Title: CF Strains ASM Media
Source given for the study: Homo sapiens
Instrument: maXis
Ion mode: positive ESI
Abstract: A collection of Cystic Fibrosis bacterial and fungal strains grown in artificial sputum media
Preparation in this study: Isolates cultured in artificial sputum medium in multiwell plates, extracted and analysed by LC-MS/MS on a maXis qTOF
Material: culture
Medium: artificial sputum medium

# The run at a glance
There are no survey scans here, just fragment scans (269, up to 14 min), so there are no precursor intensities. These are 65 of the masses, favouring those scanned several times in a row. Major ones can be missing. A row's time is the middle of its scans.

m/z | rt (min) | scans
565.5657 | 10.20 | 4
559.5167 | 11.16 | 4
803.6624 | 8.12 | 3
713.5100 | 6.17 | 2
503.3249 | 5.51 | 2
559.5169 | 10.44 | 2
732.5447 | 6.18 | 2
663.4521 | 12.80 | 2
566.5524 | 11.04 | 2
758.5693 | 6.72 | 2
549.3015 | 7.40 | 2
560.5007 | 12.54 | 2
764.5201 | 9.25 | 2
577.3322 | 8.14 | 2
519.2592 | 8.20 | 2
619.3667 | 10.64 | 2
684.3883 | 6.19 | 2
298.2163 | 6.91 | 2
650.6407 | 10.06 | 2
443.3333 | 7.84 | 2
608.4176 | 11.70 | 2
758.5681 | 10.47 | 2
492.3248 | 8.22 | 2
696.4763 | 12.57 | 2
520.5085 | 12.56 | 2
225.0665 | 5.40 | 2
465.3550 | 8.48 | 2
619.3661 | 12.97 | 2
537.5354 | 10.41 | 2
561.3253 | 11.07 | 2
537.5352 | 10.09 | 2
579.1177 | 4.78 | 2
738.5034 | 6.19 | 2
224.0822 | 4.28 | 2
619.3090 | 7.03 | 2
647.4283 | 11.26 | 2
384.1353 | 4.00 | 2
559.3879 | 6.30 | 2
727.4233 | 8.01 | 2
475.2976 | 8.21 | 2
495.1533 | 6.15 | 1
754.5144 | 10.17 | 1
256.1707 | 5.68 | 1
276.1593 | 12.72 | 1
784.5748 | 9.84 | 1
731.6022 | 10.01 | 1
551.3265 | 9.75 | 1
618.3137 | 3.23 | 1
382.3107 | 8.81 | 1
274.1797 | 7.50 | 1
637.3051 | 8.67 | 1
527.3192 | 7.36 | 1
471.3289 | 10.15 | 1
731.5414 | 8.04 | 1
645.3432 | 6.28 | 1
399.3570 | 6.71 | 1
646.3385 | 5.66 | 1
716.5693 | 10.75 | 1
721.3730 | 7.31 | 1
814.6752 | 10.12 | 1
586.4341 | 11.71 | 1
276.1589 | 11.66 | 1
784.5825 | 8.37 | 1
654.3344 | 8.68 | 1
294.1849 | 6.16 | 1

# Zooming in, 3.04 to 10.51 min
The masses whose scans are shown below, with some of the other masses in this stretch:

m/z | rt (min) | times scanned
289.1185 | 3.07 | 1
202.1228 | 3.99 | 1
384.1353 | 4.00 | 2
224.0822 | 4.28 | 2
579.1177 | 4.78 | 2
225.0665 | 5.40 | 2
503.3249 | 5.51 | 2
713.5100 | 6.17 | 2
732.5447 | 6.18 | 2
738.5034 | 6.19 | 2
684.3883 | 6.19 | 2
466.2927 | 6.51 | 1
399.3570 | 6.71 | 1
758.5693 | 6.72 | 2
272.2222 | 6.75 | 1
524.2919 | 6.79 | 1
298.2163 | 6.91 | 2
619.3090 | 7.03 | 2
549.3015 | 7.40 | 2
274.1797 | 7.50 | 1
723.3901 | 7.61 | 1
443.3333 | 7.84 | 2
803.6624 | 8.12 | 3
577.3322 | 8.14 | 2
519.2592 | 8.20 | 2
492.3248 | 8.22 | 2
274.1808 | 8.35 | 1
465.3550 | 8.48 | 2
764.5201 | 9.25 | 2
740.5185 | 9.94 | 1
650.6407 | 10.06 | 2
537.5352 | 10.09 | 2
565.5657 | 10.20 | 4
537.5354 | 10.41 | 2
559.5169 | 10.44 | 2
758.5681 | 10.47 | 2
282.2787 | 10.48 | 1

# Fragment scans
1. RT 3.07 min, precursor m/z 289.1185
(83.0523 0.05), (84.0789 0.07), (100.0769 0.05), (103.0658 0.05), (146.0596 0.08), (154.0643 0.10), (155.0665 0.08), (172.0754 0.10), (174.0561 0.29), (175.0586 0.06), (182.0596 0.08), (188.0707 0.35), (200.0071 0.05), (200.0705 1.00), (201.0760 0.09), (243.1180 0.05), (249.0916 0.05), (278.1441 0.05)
C15H17N2O4+; most likely C15H16N2O4 as [M+H]+. No structure assigned.
Peaks:
  100.0769 = C5H10NO+
  146.0596 = C9H8NO+
  154.0643 = C11H8N+
  172.0754 = C11H10NO+
  174.0561 = C10H8NO2+
  182.0596 = C12H8NO+
  188.0707 = C11H10NO2+
  200.0705 = C12H10NO2+ (C3H7NO2 lost)

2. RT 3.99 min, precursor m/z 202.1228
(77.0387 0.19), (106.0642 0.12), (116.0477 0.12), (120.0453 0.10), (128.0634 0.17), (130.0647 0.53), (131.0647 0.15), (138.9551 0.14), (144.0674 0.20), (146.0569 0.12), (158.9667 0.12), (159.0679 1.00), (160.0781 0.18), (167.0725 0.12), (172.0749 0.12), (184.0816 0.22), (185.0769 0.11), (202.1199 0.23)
Tentatively 2-butyl-1H-quinolin-4-one, CCCCc1cc(=O)c2ccccc2[nH]1 (C13H15NO, [M+H]+).
Candidates for C13H15NO [M+H]+, with the chance of each:
  2-butyl-1H-quinolin-4-one, CCCCc1cc(=O)c2ccccc2[nH]1 (51%)
  other (49%)
Peaks:
  77.0387 = C6H5+
  106.0642 = C7H8N+ (C6H8O lost)
  120.0453 = C7H6NO+ (C6H10 lost)
  130.0647 = C9H8N+ (C4H8O lost)
  172.0749 = C11H10NO+ (C2H6 lost)

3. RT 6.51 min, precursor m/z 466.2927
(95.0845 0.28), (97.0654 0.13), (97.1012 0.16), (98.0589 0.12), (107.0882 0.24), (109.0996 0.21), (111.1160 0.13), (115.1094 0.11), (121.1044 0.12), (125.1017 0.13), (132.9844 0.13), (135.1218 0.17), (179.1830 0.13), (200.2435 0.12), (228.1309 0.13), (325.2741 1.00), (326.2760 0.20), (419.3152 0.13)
LPE 17:1, C22H44NO7P, [M+H]+; lysophosphatidylethanolamine by its class-specific fragments.
Peaks:
  95.0845 = C7H11+
  97.0654 = C6H9O+
  97.1012 = C7H13+
  98.0589 = C5H8NO+
  111.1160 = C8H15+
  325.2741 = C20H37O3+

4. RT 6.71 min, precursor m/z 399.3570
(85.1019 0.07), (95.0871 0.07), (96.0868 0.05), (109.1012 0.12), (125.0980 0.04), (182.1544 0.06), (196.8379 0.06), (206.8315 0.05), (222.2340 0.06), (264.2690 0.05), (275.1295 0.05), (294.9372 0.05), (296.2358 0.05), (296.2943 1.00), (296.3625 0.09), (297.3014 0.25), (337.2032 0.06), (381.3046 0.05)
C23H47N2O3+; most likely C23H46N2O3 as [M+H]+. No structure assigned. Likely class: Carboxylic acids and derivatives.
Candidates for C23H46N2O3 [M+H]+, with the chance of each:
  pendecamaine, CCCCCCCCCCCCCCCC(=O)NCCC[N+](C)(C)CC(=O)[O-] (49%)
  other (51%)
Peaks:
  85.1019 = C6H13+
  109.1012 = C8H13+
  182.1544 = C11H20NO+
  264.2690 = C18H34N+
  296.2943 = C19H38NO+

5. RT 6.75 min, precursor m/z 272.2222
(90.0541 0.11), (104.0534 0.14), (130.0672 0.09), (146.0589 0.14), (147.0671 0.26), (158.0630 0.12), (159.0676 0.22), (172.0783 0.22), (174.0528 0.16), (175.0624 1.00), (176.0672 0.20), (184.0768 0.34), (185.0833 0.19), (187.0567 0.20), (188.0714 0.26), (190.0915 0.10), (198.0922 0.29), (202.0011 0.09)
Low-mass fragments fit 90.0541 C3H8NO2+.

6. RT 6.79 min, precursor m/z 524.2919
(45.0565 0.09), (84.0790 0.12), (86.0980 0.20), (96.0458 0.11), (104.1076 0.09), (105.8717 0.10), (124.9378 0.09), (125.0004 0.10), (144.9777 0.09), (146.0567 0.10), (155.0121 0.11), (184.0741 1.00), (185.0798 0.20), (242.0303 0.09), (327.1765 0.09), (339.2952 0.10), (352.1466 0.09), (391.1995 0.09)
Low-mass fragments fit 104.1076 C5H14NO+, 96.0458 C5H6NO+.

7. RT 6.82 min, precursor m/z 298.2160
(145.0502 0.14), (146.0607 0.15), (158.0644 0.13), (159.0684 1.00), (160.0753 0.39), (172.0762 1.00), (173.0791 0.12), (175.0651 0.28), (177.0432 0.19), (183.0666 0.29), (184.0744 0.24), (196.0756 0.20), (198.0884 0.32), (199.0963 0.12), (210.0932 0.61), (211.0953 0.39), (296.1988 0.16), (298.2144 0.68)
Composition C20H28NO+; not identified further. A better scan would help confirm this.

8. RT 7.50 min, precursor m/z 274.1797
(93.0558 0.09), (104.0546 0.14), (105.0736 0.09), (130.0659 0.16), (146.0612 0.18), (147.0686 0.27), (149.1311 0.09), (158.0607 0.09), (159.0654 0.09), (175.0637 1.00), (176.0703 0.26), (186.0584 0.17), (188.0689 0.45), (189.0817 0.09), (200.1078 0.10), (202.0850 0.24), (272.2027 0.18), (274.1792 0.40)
C17H24NO2+; most likely C17H23NO2 as [M+H]+. No structure assigned.
Peaks:
  130.0659 = C9H8N+
  146.0612 = C9H8NO+
  158.0607 = C10H8NO+
  176.0703 = C10H10NO2+ (C7H14 lost)
  200.1078 = C13H14NO+ (C4H10O lost)
  202.0850 = C12H12NO2+ (C5H12 lost)
  274.1792 = C17H24NO2+ (precursor)

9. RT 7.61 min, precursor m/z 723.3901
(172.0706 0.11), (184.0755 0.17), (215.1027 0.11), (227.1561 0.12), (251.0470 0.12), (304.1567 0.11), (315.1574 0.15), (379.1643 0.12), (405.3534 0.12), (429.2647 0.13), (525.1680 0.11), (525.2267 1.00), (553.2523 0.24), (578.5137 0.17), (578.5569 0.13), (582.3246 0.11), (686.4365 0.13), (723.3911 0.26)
Low-mass fragments fit 172.0706 C6H10N3O3+.

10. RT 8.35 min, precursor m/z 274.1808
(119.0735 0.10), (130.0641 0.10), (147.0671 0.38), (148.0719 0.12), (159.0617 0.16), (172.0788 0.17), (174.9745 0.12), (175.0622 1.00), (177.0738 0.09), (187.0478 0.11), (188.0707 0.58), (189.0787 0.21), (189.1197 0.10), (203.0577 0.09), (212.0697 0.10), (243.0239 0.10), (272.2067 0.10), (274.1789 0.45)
C17H24NO2+; most likely C17H23NO2 as [M+H]+. No structure assigned.
Peaks:
  130.0641 = C9H8N+
  188.0707 = C11H10NO2+ (C6H14 lost)
  274.1789 = C17H24NO2+ (precursor)

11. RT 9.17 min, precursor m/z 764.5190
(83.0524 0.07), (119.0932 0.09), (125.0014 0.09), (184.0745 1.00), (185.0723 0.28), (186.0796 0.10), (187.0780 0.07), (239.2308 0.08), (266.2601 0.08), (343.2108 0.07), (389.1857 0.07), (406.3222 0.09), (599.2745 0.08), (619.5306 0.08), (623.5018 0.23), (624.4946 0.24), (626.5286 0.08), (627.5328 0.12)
Ion formula probably C43H75NO8P+.
Peaks:
  389.1857 = C22H30O4P+
  619.5306 = C39H71O5+
  627.5328 = C41H71O4+

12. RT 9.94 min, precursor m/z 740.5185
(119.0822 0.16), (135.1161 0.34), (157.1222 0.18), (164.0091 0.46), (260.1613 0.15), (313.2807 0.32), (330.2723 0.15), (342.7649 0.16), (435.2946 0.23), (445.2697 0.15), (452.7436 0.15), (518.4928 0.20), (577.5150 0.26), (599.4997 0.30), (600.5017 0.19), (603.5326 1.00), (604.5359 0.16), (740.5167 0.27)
phosphatidylethanolamine; PE 36:4; C41H74NO8P; [M+H]+.
Peaks:
  135.1161 = C10H15+
  157.1222 = C9H17O2+
  445.2697 = C23H42O6P+
  518.4928 = C34H64NO2+
  599.4997 = C39H67O4+
  600.5017 = C38H66NO4+
  603.5326 = C39H71O4+
  740.5167 = C41H75NO8P+ (precursor)

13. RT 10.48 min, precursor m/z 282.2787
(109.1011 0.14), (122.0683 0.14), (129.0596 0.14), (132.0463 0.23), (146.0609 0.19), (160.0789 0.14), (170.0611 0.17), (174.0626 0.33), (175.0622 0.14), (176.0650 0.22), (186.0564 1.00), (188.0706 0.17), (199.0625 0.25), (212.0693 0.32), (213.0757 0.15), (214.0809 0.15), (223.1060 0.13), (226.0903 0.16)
Ion formula probably C18H36NO+. Some main peaks are unassigned, so the spectrum may be mixed.

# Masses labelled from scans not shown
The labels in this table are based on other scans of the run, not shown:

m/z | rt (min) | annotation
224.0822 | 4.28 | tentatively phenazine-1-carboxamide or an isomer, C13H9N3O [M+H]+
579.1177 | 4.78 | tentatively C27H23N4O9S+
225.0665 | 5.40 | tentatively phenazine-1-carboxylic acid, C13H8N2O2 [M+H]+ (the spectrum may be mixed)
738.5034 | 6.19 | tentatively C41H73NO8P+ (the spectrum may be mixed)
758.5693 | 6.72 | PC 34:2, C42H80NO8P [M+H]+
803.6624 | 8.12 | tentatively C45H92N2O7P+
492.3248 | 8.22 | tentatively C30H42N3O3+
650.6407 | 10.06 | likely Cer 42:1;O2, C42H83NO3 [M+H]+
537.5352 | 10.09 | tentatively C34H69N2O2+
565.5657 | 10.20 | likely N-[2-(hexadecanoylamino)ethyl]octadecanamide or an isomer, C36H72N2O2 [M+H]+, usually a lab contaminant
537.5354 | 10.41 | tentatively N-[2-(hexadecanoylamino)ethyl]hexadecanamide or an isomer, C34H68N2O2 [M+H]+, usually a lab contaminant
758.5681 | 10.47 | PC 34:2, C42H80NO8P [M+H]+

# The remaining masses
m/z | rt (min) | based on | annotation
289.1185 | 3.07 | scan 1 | probably C15H16N2O4 [M+H]+
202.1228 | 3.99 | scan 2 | tentatively 2-butyl-1H-quinolin-4-one, C13H15NO [M+H]+
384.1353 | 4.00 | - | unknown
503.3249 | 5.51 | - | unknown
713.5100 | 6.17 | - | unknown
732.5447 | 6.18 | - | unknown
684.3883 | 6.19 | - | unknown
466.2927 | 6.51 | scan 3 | LPE 17:1, C22H44NO7P [M+H]+
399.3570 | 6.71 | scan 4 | probably C23H46N2O3 [M+H]+
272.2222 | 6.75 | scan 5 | unknown
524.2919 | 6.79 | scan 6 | unknown
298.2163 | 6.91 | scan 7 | probably C20H28NO+
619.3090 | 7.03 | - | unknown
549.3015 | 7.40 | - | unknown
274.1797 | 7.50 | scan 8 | probably C17H23NO2 [M+H]+
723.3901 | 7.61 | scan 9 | unknown
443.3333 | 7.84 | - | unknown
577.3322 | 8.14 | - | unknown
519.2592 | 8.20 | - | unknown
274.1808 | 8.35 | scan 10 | probably C17H23NO2 [M+H]+
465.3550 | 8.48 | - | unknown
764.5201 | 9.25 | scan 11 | tentatively C43H75NO8P+
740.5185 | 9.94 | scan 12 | PE 36:4, C41H74NO8P [M+H]+
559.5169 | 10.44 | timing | probably [M+Na]+ of the molecule that gives 537.5354 (tentatively N-[2-(hexadecanoylamino)ethyl]hexadecanamide or an isomer), usually a lab contaminant
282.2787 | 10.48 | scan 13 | tentatively C18H36NO+ (the spectrum may be mixed)

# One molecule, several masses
- At 10.41 min, 2 masses probably come from one molecule, tentatively N-[2-(hexadecanoylamino)ethyl]hexadecanamide or an isomer (C34H68N2O2), usually a lab contaminant: 537.5354 [M+H]+ and 559.5169 [M+Na]+.